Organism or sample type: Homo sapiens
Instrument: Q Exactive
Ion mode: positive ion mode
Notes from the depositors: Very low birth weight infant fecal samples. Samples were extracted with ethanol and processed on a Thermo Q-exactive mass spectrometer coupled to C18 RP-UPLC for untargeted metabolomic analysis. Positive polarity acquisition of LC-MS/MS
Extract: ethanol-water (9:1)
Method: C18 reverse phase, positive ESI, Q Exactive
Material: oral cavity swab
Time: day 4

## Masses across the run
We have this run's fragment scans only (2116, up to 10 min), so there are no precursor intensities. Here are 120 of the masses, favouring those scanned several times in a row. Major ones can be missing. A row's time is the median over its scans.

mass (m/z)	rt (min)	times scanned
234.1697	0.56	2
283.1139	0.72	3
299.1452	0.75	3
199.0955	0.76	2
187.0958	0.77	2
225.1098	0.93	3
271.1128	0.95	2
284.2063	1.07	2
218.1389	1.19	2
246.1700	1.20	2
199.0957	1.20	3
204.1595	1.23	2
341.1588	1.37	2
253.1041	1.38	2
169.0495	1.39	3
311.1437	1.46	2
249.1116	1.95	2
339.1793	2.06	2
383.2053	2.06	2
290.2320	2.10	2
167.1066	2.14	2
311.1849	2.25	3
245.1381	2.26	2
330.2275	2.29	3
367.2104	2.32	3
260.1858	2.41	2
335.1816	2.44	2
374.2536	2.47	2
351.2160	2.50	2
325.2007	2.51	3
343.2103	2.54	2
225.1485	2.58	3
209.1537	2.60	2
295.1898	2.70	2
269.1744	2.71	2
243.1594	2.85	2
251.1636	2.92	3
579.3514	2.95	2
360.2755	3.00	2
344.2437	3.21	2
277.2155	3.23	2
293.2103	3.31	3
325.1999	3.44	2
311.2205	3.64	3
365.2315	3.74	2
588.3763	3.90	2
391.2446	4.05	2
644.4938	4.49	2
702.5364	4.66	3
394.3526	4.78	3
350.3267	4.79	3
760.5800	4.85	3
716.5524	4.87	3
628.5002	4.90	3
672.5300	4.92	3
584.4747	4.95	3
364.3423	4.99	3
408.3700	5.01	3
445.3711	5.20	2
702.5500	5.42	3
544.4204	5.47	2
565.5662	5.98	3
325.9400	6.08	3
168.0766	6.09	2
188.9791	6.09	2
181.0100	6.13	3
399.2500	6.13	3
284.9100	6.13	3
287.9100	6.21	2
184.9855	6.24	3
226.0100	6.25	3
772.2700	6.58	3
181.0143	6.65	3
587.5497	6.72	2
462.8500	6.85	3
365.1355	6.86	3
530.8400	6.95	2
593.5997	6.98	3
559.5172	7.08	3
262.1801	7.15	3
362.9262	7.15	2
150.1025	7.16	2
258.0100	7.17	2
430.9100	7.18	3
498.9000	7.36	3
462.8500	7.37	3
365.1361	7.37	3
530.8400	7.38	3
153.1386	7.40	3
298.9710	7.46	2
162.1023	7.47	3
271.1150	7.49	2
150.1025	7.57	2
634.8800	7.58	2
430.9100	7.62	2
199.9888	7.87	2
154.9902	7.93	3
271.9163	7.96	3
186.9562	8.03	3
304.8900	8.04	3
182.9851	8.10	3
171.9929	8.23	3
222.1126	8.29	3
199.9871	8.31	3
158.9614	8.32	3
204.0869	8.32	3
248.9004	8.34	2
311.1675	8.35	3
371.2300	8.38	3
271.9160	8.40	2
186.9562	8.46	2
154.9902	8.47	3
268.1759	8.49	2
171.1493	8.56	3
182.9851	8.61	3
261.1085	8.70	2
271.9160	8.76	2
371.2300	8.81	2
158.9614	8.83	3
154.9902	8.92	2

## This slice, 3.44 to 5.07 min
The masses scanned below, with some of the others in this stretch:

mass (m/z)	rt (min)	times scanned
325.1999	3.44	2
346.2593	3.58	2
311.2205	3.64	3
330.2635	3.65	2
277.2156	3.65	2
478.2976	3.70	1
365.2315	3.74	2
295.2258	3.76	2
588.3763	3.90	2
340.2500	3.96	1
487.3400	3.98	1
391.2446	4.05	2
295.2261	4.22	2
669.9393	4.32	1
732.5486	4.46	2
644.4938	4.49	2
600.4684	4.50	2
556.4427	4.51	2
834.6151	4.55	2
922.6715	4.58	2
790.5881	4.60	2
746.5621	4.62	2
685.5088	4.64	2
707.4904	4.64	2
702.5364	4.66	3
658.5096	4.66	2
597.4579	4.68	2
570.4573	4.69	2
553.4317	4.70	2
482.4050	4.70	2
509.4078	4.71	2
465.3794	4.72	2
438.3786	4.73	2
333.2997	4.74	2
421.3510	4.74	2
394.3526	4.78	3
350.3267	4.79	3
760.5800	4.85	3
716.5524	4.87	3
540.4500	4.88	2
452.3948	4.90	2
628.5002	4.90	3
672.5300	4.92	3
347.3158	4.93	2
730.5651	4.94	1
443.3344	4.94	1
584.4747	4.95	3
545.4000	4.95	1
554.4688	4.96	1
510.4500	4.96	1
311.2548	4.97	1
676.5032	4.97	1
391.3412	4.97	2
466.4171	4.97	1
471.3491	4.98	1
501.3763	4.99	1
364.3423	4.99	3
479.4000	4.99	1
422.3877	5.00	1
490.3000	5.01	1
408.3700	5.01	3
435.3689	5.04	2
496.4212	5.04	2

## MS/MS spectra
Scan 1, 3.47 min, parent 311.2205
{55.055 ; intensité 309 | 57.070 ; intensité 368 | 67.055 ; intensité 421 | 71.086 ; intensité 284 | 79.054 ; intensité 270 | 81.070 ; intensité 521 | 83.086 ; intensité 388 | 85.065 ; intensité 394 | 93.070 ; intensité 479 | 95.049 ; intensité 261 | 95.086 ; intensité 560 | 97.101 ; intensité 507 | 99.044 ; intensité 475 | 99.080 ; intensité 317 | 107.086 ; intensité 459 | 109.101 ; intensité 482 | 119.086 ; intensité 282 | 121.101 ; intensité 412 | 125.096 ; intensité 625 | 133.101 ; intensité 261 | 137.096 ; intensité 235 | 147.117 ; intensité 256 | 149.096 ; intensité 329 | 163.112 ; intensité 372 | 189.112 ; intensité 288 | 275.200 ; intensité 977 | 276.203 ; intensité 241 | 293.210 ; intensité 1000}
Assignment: Ion formula C18H31O4+; adduct and structure open.
Peak assignments:
- 293.210 C18H29O3+
- 275.200 C18H27O2+
- 189.112 C9H17O4+
- 163.112 C11H15O+
- 149.096 C10H13O+
- 147.117 C11H15+
- 137.096 C9H13O+
- 133.101 C10H13+
- 125.096 C8H13O+
- 121.101 C9H13+
- 119.086 C9H11+
- 109.101 C8H13+
- 107.086 C8H11+
- 99.080 C6H11O+
- 99.044 C5H7O2+
- 97.101 C7H13+
- 95.086 C7H11+
- 95.049 C6H7O+
- 93.070 C7H9+
- 85.065 C5H9O+
- 83.086 C6H11+
- 81.070 C6H9+
- 79.054 C6H7+
- 71.086 C5H11+
- 67.055 C5H7+
- 57.070 C4H9+
- 55.055 C4H7+

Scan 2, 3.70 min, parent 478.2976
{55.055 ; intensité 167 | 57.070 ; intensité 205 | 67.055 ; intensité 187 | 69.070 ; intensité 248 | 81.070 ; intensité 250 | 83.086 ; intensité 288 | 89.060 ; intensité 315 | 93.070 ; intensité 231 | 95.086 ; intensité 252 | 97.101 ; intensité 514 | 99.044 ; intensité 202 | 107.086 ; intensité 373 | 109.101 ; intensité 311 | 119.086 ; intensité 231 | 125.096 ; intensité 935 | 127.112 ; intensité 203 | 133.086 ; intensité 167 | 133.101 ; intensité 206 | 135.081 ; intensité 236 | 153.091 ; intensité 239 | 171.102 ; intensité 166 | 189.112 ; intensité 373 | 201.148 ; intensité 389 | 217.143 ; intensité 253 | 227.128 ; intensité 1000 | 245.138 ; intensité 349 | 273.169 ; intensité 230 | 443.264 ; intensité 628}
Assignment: Likely formula C23H40O9 ([M+NH4]+, ion C23H44NO9+).
Peak assignments:
- 443.264 C23H39O8+
- 273.169 C14H25O5+
- 245.138 C12H21O5+
- 227.128 C12H19O4+
- 217.143 C11H21O4+
- 201.148 C11H21O3+
- 189.112 C9H17O4+
- 171.102 C9H15O3+
- 153.091 C9H13O2+
- 135.081 C9H11O+
- 133.101 C10H13+
- 133.086 C6H13O3+
- 127.112 C8H15O+
- 125.096 C8H13O+
- 119.086 C9H11+
- 109.101 C8H13+
- 107.086 C8H11+
- 99.044 C5H7O2+
- 97.101 C7H13+
- 95.086 C7H11+
- 93.070 C7H9+
- 89.060 C4H9O2+
- 83.086 C6H11+
- 81.070 C6H9+
- 69.070 C5H9+
- 67.055 C5H7+
- 57.070 C4H9+
- 55.055 C4H7+

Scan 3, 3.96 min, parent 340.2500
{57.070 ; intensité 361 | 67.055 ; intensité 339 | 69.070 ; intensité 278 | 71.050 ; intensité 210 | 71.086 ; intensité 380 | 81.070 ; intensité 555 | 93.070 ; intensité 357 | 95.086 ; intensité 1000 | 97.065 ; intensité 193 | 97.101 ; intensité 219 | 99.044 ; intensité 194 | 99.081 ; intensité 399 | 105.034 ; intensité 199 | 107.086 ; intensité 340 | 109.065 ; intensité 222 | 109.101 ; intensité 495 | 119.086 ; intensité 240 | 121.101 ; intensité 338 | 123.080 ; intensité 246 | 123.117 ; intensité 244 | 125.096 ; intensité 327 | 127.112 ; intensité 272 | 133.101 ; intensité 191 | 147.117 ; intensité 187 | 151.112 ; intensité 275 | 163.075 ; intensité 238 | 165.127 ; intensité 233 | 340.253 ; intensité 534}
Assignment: Ion formula C19H34NO4+; adduct and structure open. This ion alone may not settle the call.
Peak assignments:
- 165.127 C11H17O+
- 163.075 C10H11O2+
- 151.112 C10H15O+
- 147.117 C11H15+
- 133.101 C10H13+
- 127.112 C8H15O+
- 125.096 C8H13O+
- 123.117 C9H15+
- 121.101 C9H13+
- 119.086 C9H11+
- 109.101 C8H13+
- 109.065 C7H9O+
- 107.086 C8H11+
- 105.034 C7H5O+
- 99.081 C6H11O+
- 99.044 C5H7O2+
- 97.101 C7H13+
- 97.065 C6H9O+
- 95.086 C7H11+
- 93.070 C7H9+
- 81.070 C6H9+
- 71.086 C5H11+
- 71.050 C4H7O+
- 69.070 C5H9+
- 67.055 C5H7+
- 57.070 C4H9+

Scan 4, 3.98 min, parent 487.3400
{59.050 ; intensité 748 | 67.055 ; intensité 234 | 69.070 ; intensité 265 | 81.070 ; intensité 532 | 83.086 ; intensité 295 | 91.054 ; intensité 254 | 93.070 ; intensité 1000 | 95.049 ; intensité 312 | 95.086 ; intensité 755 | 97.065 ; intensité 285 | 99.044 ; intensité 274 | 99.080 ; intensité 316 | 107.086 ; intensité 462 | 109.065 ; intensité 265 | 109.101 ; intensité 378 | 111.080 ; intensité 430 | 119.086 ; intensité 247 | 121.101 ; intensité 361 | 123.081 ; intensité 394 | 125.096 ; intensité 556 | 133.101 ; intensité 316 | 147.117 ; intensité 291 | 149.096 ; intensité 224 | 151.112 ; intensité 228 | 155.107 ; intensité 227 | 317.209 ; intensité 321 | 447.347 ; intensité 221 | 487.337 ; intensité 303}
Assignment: Ion formula C30H47O5+; adduct and structure open.
Peak assignments:
- 487.337 precursor
- 155.107 C9H15O2+
- 151.112 C10H15O+
- 149.096 C10H13O+
- 147.117 C11H15+
- 133.101 C10H13+
- 125.096 C8H13O+
- 121.101 C9H13+
- 119.086 C9H11+
- 111.080 C7H11O+
- 109.101 C8H13+
- 109.065 C7H9O+
- 107.086 C8H11+
- 99.080 C6H11O+
- 99.044 C5H7O2+
- 97.065 C6H9O+
- 95.086 C7H11+
- 95.049 C6H7O+
- 93.070 C7H9+
- 91.054 C7H7+
- 83.086 C6H11+
- 81.070 C6H9+
- 69.070 C5H9+
- 67.055 C5H7+
- 59.050 C3H7O+

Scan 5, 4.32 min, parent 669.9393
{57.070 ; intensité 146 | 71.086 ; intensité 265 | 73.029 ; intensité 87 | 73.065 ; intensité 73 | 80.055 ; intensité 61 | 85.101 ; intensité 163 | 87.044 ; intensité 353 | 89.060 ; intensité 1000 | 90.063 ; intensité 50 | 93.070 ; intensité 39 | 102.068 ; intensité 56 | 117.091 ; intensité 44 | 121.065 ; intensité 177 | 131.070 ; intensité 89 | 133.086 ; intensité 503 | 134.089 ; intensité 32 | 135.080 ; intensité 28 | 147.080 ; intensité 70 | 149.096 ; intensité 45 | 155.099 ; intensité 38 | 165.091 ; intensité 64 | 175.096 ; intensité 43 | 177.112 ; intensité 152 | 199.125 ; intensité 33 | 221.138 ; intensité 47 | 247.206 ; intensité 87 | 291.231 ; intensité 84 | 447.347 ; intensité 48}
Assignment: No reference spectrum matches. Formula: undetermined. Low-mass fragments fit 89.060 C4H9O2+, 87.044 C4H7O2+, 85.101 C6H13+, 73.029 C3H5O2+, 71.086 C5H11+, 57.070 C4H9+. Possible markers: 89.060 (polyethylene glycol unit).

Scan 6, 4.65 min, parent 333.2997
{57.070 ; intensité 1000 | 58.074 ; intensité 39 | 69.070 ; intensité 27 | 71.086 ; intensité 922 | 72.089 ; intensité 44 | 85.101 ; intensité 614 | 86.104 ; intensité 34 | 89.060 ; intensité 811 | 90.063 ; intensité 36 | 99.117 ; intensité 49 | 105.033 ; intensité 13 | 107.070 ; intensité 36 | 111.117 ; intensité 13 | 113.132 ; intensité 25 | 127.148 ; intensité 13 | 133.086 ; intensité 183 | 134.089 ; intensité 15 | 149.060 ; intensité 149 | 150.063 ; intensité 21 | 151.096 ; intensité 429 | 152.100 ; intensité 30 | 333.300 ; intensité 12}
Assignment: Tentatively 2-[2-(2-tridecoxyethoxy)ethoxy]ethanol, CCCCCCCCCCCCCOCCOCCOCCO or a related isomer (C19H40O4, [M+H]+). Likely class: Organooxygen compounds.
Peak assignments:
- 333.300 precursor
- 151.096 C6H15O4+
- 99.117 C7H15+
- 85.101 C6H13+
- 71.086 C5H11+
- 57.070 C4H9+

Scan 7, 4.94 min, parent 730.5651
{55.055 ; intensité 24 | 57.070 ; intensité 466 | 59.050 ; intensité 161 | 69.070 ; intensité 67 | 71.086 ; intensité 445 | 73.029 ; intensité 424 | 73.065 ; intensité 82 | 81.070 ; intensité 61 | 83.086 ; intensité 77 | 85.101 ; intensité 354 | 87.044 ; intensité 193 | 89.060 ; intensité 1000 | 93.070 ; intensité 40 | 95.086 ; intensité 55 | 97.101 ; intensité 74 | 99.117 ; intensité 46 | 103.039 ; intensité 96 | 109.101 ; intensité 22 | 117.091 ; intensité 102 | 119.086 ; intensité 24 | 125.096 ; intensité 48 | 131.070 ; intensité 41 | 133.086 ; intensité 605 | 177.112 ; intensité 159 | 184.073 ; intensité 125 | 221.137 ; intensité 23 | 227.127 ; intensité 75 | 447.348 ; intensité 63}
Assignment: Tentatively CCCCCCCCCCCCCCCOCCOCCOCCOCCOCCOCCOCCOCCOCCOCCOCCO or a related isomer (C37H76O12, [M+NH4]+). Likely class: Organooxygen compounds. This scan alone may not settle the call.
Structure candidates for C37H76O12 [M+NH4]+, most likely first:
- CCCCCCCCCCCCCCCOCCOCCOCCOCCOCCOCCOCCOCCOCCOCCOCCO (30%)
- none of these (70%)
Peak assignments:
- 227.127 C12H19O4+
- 177.112 C8H17O4+
- 133.086 C6H13O3+
- 131.070 C6H11O3+
- 125.096 C8H13O+
- 117.091 C6H13O2+
- 103.039 C4H7O3+
- 99.117 C7H15+
- 97.101 C7H13+
- 95.086 C7H11+
- 89.060 C4H9O2+
- 87.044 C4H7O2+
- 85.101 C6H13+
- 83.086 C6H11+
- 81.070 C6H9+
- 73.065 C4H9O+
- 73.029 C3H5O2+
- 71.086 C5H11+
- 69.070 C5H9+
- 59.050 C3H7O+
- 57.070 C4H9+

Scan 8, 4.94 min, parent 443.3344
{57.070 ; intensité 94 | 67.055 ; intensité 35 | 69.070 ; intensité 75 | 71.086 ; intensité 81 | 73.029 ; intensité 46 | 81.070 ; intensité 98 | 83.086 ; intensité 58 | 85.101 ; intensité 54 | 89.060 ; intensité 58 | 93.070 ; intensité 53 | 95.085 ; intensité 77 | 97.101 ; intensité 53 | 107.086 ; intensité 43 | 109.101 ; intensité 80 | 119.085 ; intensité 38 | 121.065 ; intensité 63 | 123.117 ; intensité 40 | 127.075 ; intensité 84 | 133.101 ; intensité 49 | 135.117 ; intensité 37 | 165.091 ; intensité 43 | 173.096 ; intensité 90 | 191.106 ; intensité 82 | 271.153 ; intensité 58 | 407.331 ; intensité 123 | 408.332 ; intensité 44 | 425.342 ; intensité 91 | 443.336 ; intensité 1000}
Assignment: Best ion formula, uncertain: C23H48NaO6+. This ion alone may not settle the call.
Peak assignments:
- 443.336 precursor
- 271.153 C12H24NaO5+
- 165.091 C10H13O2+
- 135.117 C10H15+
- 133.101 C10H13+
- 127.075 C7H11O2+
- 123.117 C9H15+
- 121.065 C8H9O+
- 119.085 C9H11+
- 109.101 C8H13+
- 107.086 C8H11+
- 97.101 C7H13+
- 95.085 C7H11+
- 93.070 C7H9+
- 85.101 C6H13+
- 83.086 C6H11+
- 81.070 C6H9+
- 73.029 C3H5O2+
- 71.086 C5H11+
- 69.070 C5H9+
- 67.055 C5H7+
- 57.070 C4H9+

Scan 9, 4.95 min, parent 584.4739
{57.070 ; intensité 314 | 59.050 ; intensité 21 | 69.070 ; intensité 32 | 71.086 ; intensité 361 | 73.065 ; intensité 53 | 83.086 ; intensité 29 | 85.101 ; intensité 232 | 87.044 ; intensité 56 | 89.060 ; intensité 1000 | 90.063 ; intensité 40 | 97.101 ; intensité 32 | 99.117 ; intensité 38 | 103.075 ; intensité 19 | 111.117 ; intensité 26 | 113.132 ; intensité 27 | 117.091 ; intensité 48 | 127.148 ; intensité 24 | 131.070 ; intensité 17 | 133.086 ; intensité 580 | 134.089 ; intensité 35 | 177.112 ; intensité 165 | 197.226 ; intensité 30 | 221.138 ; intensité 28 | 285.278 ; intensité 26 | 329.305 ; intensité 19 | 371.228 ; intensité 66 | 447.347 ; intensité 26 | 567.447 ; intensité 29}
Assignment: Tentatively CCCCCCCCCCCCCCOCCOCCOCCOCCOCCOCCOCCOCCO or a related isomer (C30H62O9, [M+NH4]+). Likely class: Organooxygen compounds.
Peak assignments:
- 371.228 C16H35O9+
- 177.112 C8H17O4+
- 133.086 C6H13O3+
- 117.091 C6H13O2+
- 89.060 C4H9O2+
- 87.044 C4H7O2+
- 85.101 C6H13+
- 73.065 C4H9O+
- 71.086 C5H11+
- 57.070 C4H9+

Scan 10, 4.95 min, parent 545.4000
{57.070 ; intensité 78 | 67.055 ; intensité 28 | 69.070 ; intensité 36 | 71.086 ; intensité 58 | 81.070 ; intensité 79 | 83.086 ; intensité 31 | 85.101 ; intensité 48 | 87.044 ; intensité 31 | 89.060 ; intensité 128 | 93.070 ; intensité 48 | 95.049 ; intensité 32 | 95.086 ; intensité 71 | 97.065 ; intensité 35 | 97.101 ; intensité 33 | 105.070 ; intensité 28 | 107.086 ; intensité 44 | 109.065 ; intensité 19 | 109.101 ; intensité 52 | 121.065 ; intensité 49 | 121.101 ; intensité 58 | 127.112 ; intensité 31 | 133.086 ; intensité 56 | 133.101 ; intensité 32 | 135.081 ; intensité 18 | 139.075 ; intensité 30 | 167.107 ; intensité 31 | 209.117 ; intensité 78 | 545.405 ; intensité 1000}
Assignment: Best ion formula, uncertain: C28H58NaO8+. This ion alone may not settle the call.
Peak assignments:
- 545.405 precursor
- 209.117 C12H17O3+
- 167.107 C10H15O2+
- 139.075 C8H11O2+
- 135.081 C9H11O+
- 133.101 C10H13+
- 127.112 C8H15O+
- 121.101 C9H13+
- 121.065 C8H9O+
- 109.101 C8H13+
- 109.065 C7H9O+
- 107.086 C8H11+
- 105.070 C8H9+
- 97.101 C7H13+
- 97.065 C6H9O+
- 95.086 C7H11+
- 95.049 C6H7O+
- 93.070 C7H9+
- 87.044 C4H7O2+
- 85.101 C6H13+
- 83.086 C6H11+
- 81.070 C6H9+
- 71.086 C5H11+
- 69.070 C5H9+
- 67.055 C5H7+
- 57.070 C4H9+

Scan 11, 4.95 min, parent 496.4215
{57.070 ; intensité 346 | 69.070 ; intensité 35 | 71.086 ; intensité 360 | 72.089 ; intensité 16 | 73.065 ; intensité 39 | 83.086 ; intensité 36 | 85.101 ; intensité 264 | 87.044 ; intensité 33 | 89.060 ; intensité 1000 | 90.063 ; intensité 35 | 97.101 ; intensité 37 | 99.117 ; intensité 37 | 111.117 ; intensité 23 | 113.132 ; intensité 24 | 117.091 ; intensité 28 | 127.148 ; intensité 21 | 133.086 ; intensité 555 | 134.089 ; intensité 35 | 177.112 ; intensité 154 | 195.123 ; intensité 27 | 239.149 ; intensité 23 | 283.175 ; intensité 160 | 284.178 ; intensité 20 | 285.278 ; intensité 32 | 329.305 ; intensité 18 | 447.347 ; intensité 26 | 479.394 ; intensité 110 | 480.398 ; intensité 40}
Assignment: Tentatively 3,6,9,12,15,18-Hexaoxadotriacontan-1-ol, CCCCCCCCCCCCCCOCCOCCOCCOCCOCCOCCO or a related isomer (C26H54O7, [M+NH4]+).
Peak assignments:
- 479.394 C26H55O7+
- 283.175 C12H27O7+
- 85.101 C6H13+
- 71.086 C5H11+
- 57.070 C4H9+

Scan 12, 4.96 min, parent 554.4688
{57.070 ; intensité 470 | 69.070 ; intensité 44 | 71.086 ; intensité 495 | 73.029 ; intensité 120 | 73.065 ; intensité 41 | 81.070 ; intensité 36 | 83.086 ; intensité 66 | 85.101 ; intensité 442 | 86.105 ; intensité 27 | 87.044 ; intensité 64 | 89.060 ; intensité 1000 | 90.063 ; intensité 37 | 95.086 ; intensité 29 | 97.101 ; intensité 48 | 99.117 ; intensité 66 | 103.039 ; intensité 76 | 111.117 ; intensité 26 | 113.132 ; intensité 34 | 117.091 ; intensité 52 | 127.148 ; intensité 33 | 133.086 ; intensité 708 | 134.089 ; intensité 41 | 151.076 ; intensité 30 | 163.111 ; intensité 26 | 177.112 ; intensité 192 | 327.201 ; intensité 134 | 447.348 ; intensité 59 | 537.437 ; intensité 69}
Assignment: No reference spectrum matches. Formula: undetermined. Low-mass fragments fit 103.039 C4H7O3+, 99.117 C7H15+, 89.060 C4H9O2+, 87.044 C4H7O2+, 85.101 C6H13+, 83.086 C6H11+, 73.029 C3H5O2+, 71.086 C5H11+, 57.070 C4H9+. Possible markers: 89.060 (polyethylene glycol unit).

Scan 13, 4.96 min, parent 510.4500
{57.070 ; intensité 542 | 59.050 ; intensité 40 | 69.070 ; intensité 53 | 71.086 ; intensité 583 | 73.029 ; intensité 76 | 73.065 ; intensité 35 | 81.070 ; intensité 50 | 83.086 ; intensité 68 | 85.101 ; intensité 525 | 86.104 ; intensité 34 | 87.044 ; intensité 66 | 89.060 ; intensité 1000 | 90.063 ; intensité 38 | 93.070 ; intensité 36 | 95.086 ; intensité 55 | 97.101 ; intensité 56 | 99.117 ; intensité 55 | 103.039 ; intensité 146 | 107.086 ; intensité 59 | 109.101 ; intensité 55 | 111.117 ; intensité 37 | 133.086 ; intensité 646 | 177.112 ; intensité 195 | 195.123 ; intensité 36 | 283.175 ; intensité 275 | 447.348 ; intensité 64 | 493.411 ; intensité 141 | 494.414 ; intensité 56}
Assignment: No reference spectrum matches. Formula: undetermined. Low-mass fragments fit 109.101 C8H13+, 107.086 C8H11+, 103.039 C4H7O3+, 99.117 C7H15+, 97.101 C7H13+, 95.086 C7H11+, 89.060 C4H9O2+, 87.044 C4H7O2+, 85.101 C6H13+, 83.086 C6H11+, 81.070 C6H9+, 73.029 C3H5O2+, 71.086 C5H11+, 69.070 C5H9+, 57.070 C4H9+. Possible markers: 89.060 (polyethylene glycol unit).

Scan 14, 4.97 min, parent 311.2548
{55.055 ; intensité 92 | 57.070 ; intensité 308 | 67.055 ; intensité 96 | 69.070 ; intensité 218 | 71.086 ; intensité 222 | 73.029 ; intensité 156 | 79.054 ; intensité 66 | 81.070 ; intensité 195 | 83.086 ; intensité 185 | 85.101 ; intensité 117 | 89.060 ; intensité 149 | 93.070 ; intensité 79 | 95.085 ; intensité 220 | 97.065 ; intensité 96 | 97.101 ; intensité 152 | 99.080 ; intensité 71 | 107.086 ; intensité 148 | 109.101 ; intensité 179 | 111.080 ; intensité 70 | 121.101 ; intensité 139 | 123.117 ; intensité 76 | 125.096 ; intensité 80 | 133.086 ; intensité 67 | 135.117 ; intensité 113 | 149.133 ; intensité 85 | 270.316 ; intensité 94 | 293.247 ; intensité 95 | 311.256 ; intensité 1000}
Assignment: Likely formula C17H36O3 ([M+Na]+, ion C17H36NaO3+). This ion alone may not settle the call.
Peak assignments:
- 311.256 precursor
- 149.133 C11H17+
- 135.117 C10H15+
- 125.096 C8H13O+
- 123.117 C9H15+
- 121.101 C9H13+
- 111.080 C7H11O+
- 109.101 C8H13+
- 107.086 C8H11+
- 99.080 C6H11O+
- 97.101 C7H13+
- 97.065 C6H9O+
- 95.085 C7H11+
- 93.070 C7H9+
- 85.101 C6H13+
- 83.086 C6H11+
- 81.070 C6H9+
- 79.054 C6H7+
- 73.029 C3H5O2+
- 71.086 C5H11+
- 69.070 C5H9+
- 67.055 C5H7+
- 57.070 C4H9+
- 55.055 C4H7+

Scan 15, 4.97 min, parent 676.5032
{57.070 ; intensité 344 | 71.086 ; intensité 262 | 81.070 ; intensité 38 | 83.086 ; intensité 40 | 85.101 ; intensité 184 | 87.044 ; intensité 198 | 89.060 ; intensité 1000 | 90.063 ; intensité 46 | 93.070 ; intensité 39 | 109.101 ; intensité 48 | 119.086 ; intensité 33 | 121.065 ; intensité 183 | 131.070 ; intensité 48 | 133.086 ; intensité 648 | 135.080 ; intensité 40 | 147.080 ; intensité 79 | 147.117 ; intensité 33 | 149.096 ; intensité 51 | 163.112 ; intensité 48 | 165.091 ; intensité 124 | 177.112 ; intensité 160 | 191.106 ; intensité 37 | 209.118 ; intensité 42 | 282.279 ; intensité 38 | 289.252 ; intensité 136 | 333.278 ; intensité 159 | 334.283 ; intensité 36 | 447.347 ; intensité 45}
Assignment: Tentatively CCCCCCCCCCCCc1ccc(OCCOCCOCCOCCOCCOCCOCCOCCOCCO)cc1 or a related isomer (C36H66O10, [M+NH4]+). Likely class: Phenol ethers.
Structure candidates for C36H66O10 [M+NH4]+, most likely first:
- CCCCCCCCCCCCc1ccc(OCCOCCOCCOCCOCCOCCOCCOCCOCCO)cc1 (31%)
- none of these (69%)
Peak assignments:
- 333.278 C22H37O2+
- 289.252 C20H33O+
- 209.118 C12H17O3+
- 165.091 C10H13O2+
- 163.112 C11H15O+
- 149.096 C10H13O+
- 147.080 C10H11O+
- 135.080 C9H11O+
- 131.070 C6H11O3+
- 121.065 C8H9O+
- 109.101 C8H13+
- 87.044 C4H7O2+
- 85.101 C6H13+
- 71.086 C5H11+
- 57.070 C4H9+

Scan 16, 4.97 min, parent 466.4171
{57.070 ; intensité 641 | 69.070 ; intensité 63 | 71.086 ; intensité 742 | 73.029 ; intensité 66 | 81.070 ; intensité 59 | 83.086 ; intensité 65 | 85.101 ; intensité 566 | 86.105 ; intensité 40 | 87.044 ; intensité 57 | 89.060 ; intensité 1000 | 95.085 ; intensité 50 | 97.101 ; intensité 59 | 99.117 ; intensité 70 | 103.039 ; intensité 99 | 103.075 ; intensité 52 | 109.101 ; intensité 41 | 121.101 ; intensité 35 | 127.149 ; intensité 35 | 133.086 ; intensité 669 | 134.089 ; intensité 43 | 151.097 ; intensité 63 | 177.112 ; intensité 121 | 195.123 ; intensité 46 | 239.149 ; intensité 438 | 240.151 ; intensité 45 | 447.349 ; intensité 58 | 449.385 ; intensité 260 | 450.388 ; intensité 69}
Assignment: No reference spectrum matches. Formula: undetermined. Low-mass fragments fit 103.039 C4H7O3+, 99.117 C7H15+, 97.101 C7H13+, 89.060 C4H9O2+, 87.044 C4H7O2+, 85.101 C6H13+, 83.086 C6H11+, 81.070 C6H9+, 73.029 C3H5O2+, 71.086 C5H11+, 69.070 C5H9+, 57.070 C4H9+. Possible markers: 89.060 (polyethylene glycol unit).

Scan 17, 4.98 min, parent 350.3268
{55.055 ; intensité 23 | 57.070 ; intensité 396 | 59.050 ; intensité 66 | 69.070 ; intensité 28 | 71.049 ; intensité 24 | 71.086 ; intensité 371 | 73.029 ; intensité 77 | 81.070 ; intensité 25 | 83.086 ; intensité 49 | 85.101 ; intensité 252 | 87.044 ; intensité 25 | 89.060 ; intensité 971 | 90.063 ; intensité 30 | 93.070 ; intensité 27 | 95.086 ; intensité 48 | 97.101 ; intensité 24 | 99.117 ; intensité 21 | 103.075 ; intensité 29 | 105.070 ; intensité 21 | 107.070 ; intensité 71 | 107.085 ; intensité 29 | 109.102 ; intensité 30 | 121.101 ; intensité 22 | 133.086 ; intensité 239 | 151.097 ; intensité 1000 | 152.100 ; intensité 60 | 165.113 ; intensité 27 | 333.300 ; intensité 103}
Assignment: This mass peaks at the same time as that of scan 6, and the two masses fit one molecule, C19H40O4, as [M+H]+ there and [M+NH4]+ here. Tentatively 2-[2-(2-tridecoxyethoxy)ethoxy]ethanol, CCCCCCCCCCCCCOCCOCCOCCO or a related isomer (C19H40O4, [M+NH4]+). Likely class: Organooxygen compounds.
Peak assignments:
- 333.300 C19H41O4+
- 151.097 C6H15O4+
- 107.070 C4H11O3+
- 95.086 C7H11+
- 85.101 C6H13+
- 83.086 C6H11+
- 73.029 C3H5O2+
- 71.086 C5H11+
- 59.050 C3H7O+
- 57.070 C4H9+

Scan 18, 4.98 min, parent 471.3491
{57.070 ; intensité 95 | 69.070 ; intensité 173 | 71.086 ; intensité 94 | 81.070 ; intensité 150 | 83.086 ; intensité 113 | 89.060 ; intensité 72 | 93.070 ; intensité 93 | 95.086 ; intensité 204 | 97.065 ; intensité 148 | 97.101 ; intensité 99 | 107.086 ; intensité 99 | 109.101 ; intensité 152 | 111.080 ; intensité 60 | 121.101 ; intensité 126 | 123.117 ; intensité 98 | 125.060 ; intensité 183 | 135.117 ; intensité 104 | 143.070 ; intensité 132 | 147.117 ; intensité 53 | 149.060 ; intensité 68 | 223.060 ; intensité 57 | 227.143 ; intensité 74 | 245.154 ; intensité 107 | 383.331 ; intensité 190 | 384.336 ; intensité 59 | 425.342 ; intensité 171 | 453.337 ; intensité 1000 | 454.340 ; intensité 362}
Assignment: Likely formula C30H46O4 ([M+H]+, ion C30H47O4+). This scan alone may not settle the call.
Peak assignments:
- 453.337 C30H45O3+
- 425.342 C29H45O2+
- 383.331 C27H43O+
- 245.154 C16H21O2+
- 227.143 C16H19O+
- 149.060 C9H9O2+
- 147.117 C11H15+
- 143.070 C7H11O3+
- 135.117 C10H15+
- 125.060 C7H9O2+
- 123.117 C9H15+
- 121.101 C9H13+
- 111.080 C7H11O+
- 109.101 C8H13+
- 107.086 C8H11+
- 97.101 C7H13+
- 97.065 C6H9O+
- 95.086 C7H11+
- 93.070 C7H9+
- 83.086 C6H11+
- 81.070 C6H9+
- 71.086 C5H11+
- 69.070 C5H9+
- 57.070 C4H9+

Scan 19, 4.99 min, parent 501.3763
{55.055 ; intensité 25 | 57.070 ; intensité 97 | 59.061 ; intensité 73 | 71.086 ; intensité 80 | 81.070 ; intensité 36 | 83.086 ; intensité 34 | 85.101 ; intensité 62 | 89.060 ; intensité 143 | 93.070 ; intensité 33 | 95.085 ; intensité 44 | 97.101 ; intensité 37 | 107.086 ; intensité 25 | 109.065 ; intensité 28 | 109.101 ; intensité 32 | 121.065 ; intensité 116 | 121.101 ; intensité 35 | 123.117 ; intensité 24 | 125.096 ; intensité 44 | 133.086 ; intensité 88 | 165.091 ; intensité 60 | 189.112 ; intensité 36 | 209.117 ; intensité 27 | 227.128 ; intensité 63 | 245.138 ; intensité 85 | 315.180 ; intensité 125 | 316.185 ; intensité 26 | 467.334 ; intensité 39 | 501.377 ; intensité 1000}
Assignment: Comes out with scan 11, and together they fit one molecule, C26H54O7, as [M+NH4]+ there and [M+Na]+ here. Tentatively 3,6,9,12,15,18-Hexaoxadotriacontan-1-ol, CCCCCCCCCCCCCCOCCOCCOCCOCCOCCOCCO or a related isomer (C26H54O7, [M+Na]+). This ion alone may not settle the call.
Peak assignments:
- 501.377 precursor
- 245.138 C12H21O5+
- 227.128 C12H19O4+
- 209.117 C12H17O3+
- 189.112 C9H17O4+
- 165.091 C10H13O2+
- 125.096 C8H13O+
- 123.117 C9H15+
- 121.101 C9H13+
- 121.065 C8H9O+
- 109.101 C8H13+
- 109.065 C7H9O+
- 107.086 C8H11+
- 97.101 C7H13+
- 95.085 C7H11+
- 93.070 C7H9+
- 85.101 C6H13+
- 83.086 C6H11+
- 81.070 C6H9+
- 71.086 C5H11+
- 57.070 C4H9+
- 55.055 C4H7+

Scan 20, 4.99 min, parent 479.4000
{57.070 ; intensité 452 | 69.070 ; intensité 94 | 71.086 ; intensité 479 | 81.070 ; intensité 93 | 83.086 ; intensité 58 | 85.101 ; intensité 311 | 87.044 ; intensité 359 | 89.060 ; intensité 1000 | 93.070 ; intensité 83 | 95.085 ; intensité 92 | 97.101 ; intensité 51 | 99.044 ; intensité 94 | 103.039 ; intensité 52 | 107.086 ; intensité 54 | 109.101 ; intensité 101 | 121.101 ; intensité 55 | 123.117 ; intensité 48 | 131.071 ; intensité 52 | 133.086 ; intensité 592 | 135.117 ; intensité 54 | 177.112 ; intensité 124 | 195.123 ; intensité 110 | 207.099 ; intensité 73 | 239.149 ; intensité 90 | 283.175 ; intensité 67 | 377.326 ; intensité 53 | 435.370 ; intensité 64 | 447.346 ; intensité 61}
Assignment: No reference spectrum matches. Formula: undetermined. Low-mass fragments fit 135.117 C10H15+, 121.101 C9H13+, 109.101 C8H13+, 107.086 C8H11+, 103.039 C4H7O3+, 97.101 C7H13+, 95.085 C7H11+, 93.070 C7H9+, 89.060 C4H9O2+, 87.044 C4H7O2+, 85.101 C6H13+, 83.086 C6H11+, 81.070 C6H9+, 71.086 C5H11+, 69.070 C5H9+, 57.070 C4H9+. Possible markers: 89.060 (polyethylene glycol unit).

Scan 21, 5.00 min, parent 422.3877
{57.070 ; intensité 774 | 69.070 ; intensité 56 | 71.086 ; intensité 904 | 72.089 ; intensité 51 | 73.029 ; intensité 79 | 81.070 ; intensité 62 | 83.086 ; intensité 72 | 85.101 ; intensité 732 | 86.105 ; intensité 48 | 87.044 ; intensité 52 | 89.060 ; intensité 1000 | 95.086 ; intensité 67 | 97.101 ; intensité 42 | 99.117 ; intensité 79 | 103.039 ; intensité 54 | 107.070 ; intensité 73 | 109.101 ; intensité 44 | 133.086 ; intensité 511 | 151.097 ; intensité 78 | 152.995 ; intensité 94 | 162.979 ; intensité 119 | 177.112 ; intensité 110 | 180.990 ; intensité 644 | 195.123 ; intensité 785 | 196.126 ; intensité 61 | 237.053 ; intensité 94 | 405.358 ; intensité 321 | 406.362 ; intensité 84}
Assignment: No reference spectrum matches. Formula: undetermined. Low-mass fragments fit 107.070 C4H11O3+, 103.039 C4H7O3+, 99.117 C7H15+, 95.086 C7H11+, 89.060 C4H9O2+, 87.044 C4H7O2+, 85.101 C6H13+, 83.086 C6H11+, 81.070 C6H9+, 73.029 C3H5O2+, 71.086 C5H11+, 69.070 C5H9+, 57.070 C4H9+. Possible markers: 89.060 (polyethylene glycol unit).

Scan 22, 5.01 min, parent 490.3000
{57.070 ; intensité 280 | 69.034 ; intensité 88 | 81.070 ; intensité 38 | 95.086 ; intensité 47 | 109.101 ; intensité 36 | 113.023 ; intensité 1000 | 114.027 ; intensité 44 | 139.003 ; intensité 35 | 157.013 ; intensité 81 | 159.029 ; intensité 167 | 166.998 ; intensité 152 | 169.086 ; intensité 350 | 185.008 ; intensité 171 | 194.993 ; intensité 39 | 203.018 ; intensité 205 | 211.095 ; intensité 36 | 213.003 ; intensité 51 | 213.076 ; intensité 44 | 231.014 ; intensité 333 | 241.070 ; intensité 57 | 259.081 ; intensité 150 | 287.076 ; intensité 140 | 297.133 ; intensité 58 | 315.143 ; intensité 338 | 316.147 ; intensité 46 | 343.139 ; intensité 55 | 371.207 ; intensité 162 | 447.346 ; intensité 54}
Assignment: Likely formula C24H40O9 ([M+NH4]+, ion C24H44NO9+). Likely class: Carboxylic acids and derivatives. This scan alone may not settle the call.
Peak assignments:
- 371.207 C19H31O7+
- 315.143 C15H23O7+
- 259.081 C11H15O7+
- 241.070 C11H13O6+
- 231.014 C8H7O8+
- 213.076 C10H13O5+
- 213.003 C8H5O7+
- 203.018 C7H7O7+
- 185.008 C7H5O6+
- 169.086 C9H13O3+
- 159.029 C6H7O5+
- 157.013 C6H5O5+
- 113.023 C5H5O3+
- 95.086 C7H11+
- 69.034 C4H5O+
- 57.070 C4H9+

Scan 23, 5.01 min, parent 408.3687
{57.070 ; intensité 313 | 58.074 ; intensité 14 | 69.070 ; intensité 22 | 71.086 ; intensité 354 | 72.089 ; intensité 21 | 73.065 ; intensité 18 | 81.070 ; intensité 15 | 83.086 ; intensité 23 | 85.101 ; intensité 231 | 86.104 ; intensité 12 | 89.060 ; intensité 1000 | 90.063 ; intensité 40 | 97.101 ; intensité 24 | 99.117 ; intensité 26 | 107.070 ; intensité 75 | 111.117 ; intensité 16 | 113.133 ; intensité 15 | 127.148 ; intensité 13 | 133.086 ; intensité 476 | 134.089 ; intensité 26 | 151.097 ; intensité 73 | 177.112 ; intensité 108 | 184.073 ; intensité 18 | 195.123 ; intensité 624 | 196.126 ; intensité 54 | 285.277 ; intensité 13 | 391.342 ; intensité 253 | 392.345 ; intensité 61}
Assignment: Tentatively 2-[2-[2-(2-tetradecoxyethoxy)ethoxy]ethoxy]ethanol, CCCCCCCCCCCCCCOCCOCCOCCOCCO or a related isomer (C22H46O5, [M+NH4]+).
Peak assignments:
- 391.342 C22H47O5+
- 195.123 C8H19O5+
- 151.097 C6H15O4+
- 107.070 C4H11O3+
- 85.101 C6H13+
- 71.086 C5H11+
- 57.070 C4H9+

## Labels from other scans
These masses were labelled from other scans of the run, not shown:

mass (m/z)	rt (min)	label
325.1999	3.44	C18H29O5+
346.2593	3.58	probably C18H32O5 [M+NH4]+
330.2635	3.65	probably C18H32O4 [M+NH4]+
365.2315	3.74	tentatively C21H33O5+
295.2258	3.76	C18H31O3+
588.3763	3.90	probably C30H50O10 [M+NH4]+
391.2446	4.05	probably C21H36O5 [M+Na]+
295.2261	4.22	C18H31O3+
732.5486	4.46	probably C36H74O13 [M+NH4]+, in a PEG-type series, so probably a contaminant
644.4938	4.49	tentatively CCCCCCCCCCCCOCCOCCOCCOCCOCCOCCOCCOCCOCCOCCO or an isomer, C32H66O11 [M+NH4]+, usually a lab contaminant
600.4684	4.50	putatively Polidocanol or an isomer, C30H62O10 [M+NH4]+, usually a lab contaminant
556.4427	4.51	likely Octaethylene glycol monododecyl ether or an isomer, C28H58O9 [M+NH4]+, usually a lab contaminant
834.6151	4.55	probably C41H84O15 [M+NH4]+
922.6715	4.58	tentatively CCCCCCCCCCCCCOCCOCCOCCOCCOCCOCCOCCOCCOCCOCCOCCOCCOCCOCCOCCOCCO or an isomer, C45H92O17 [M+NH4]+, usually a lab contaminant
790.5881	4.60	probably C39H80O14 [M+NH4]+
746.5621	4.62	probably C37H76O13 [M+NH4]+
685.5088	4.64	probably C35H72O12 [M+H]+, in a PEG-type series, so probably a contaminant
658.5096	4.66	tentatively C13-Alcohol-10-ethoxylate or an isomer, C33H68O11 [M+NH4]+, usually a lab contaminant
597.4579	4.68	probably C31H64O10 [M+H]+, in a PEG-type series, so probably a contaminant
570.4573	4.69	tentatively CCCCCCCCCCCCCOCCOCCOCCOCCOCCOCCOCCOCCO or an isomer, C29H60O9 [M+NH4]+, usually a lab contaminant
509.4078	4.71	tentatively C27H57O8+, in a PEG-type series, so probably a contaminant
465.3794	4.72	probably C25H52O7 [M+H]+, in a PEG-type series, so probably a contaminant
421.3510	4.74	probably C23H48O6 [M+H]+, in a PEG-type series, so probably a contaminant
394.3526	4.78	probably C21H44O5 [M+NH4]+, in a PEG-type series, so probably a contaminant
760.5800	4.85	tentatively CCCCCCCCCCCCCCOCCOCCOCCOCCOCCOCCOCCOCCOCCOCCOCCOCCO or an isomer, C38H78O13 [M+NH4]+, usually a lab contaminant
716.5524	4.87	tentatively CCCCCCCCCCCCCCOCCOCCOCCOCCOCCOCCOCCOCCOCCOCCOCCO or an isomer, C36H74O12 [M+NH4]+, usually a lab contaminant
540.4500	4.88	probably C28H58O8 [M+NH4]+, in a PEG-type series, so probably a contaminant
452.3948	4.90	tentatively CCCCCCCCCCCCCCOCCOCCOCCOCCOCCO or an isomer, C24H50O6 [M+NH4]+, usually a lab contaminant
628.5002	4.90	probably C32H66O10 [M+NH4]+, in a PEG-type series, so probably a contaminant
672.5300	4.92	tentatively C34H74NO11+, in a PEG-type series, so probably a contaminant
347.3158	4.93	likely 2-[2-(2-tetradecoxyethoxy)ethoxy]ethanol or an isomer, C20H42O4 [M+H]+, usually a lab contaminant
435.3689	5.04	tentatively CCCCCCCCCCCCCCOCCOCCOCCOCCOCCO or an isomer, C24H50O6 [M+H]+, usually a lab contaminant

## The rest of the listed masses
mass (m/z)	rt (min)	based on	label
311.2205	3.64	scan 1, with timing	probably [M+H-H2O]+ of the molecule that gives 346.2593 (C18H32O5)
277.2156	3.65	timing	probably [M+H-2H2O]+ of the molecule that gives 330.2635 (C18H32O4)
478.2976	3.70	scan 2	probably C23H40O9 [M+NH4]+
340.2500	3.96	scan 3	probably C19H34NO4+
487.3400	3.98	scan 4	C30H47O5+
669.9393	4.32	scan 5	unlabelled
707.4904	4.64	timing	probably [M+Na]+ of the molecule that gives 685.5088 (C35H72O12), in a PEG-type series, so probably a contaminant
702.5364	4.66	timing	probably [M+NH4]+ of the molecule that gives 685.5088 (C35H72O12), in a PEG-type series, so probably a contaminant
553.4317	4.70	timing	probably [M+H]+ of the molecule that gives 570.4573 (tentatively CCCCCCCCCCCCCOCCOCCOCCOCCOCCOCCOCCOCCO or an isomer), usually a lab contaminant
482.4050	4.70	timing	probably [M+NH4]+ of the molecule that gives 465.3794 (C25H52O7), in a PEG-type series, so probably a contaminant
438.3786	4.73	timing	probably [M+NH4]+ of the molecule that gives 421.3510 (C23H48O6), in a PEG-type series, so probably a contaminant
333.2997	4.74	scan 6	tentatively 2-[2-(2-tridecoxyethoxy)ethoxy]ethanol or an isomer, C19H40O4 [M+H]+, usually a lab contaminant
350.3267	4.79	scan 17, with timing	probably [M+NH4]+ of the molecule that gives 333.2997 (tentatively 2-[2-(2-tridecoxyethoxy)ethoxy]ethanol or an isomer), usually a lab contaminant
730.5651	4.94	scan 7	tentatively CCCCCCCCCCCCCCCOCCOCCOCCOCCOCCOCCOCCOCCOCCOCCOCCO or an isomer, C37H76O12 [M+NH4]+, usually a lab contaminant
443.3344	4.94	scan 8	tentatively C23H48NaO6+
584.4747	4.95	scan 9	tentatively CCCCCCCCCCCCCCOCCOCCOCCOCCOCCOCCOCCOCCO or an isomer, C30H62O9 [M+NH4]+, usually a lab contaminant
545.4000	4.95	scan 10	tentatively C28H58NaO8+, in a PEG-type series, so probably a contaminant
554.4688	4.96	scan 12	unlabelled
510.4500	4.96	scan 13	unlabelled
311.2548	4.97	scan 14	probably C17H36O3 [M+Na]+
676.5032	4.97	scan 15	tentatively CCCCCCCCCCCCc1ccc(OCCOCCOCCOCCOCCOCCOCCOCCOCCO)cc1 or an isomer, C36H66O10 [M+NH4]+, usually a lab contaminant
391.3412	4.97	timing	probably [M+H]+ of the molecule that gives 408.3700 (C22H46O5), usually a lab contaminant
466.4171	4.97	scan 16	unlabelled
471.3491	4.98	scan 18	probably C30H46O4 [M+H]+
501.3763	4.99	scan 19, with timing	probably [M+Na]+ of the molecule that gives 496.4212 (tentatively 3,6,9,12,15,18-Hexaoxadotriacontan-1-ol or an isomer), usually a lab contaminant
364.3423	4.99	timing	probably [M+NH4]+ of the molecule that gives 347.3158 (likely 2-[2-(2-tetradecoxyethoxy)ethoxy]ethanol or an isomer), usually a lab contaminant
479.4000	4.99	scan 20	unlabelled
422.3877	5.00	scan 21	unlabelled
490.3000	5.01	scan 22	probably C24H40O9 [M+NH4]+
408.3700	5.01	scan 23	tentatively 2-[2-[2-(2-tetradecoxyethoxy)ethoxy]ethoxy]ethanol or an isomer, C22H46O5 [M+NH4]+, usually a lab contaminant
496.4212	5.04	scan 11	tentatively 3,6,9,12,15,18-Hexaoxadotriacontan-1-ol or an isomer, C26H54O7 [M+NH4]+, usually a lab contaminant

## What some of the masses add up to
- At 3.58 min, 2 masses probably come from one molecule, C18H32O5: 346.2593 [M+NH4]+ and 311.2205 [M+H-H2O]+.
- At 3.65 min, 2 masses probably come from one molecule, C18H32O4: 330.2635 [M+NH4]+ and 277.2156 [M+H-2H2O]+.
- At 4.64 min, 3 masses probably come from one molecule, C35H72O12, in a PEG-type series, so probably a contaminant: 685.5088 [M+H]+, 707.4904 [M+Na]+ and 702.5364 [M+NH4]+.
- At 4.69 min, 2 masses probably come from one molecule, tentatively CCCCCCCCCCCCCOCCOCCOCCOCCOCCOCCOCCOCCO or an isomer (C29H60O9), usually a lab contaminant: 570.4573 [M+NH4]+ and 553.4317 [M+H]+.
- At 4.72 min, 2 masses probably come from one molecule, C25H52O7, in a PEG-type series, so probably a contaminant: 465.3794 [M+H]+ and 482.4050 [M+NH4]+.
- At 4.74 min, 2 masses probably come from one molecule, tentatively 2-[2-(2-tridecoxyethoxy)ethoxy]ethanol or an isomer (C19H40O4), usually a lab contaminant: 333.2997 [M+H]+ and 350.3267 [M+NH4]+.
- At 4.74 min, 2 masses probably come from one molecule, C23H48O6, in a PEG-type series, so probably a contaminant: 421.3510 [M+H]+ and 438.3786 [M+NH4]+.
- At 4.93 min, 2 masses probably come from one molecule, likely 2-[2-(2-tetradecoxyethoxy)ethoxy]ethanol or an isomer (C20H42O4), usually a lab contaminant: 347.3158 [M+H]+ and 364.3423 [M+NH4]+.
- At 5.01 min, 2 masses probably come from one molecule, tentatively 2-[2-[2-(2-tetradecoxyethoxy)ethoxy]ethoxy]ethanol or an isomer (C22H46O5), usually a lab contaminant: 408.3700 [M+NH4]+ and 391.3412 [M+H]+.
- At 5.04 min, 2 masses probably come from one molecule, tentatively 3,6,9,12,15,18-Hexaoxadotriacontan-1-ol or an isomer (C26H54O7), usually a lab contaminant: 496.4212 [M+NH4]+ and 501.3763 [M+Na]+.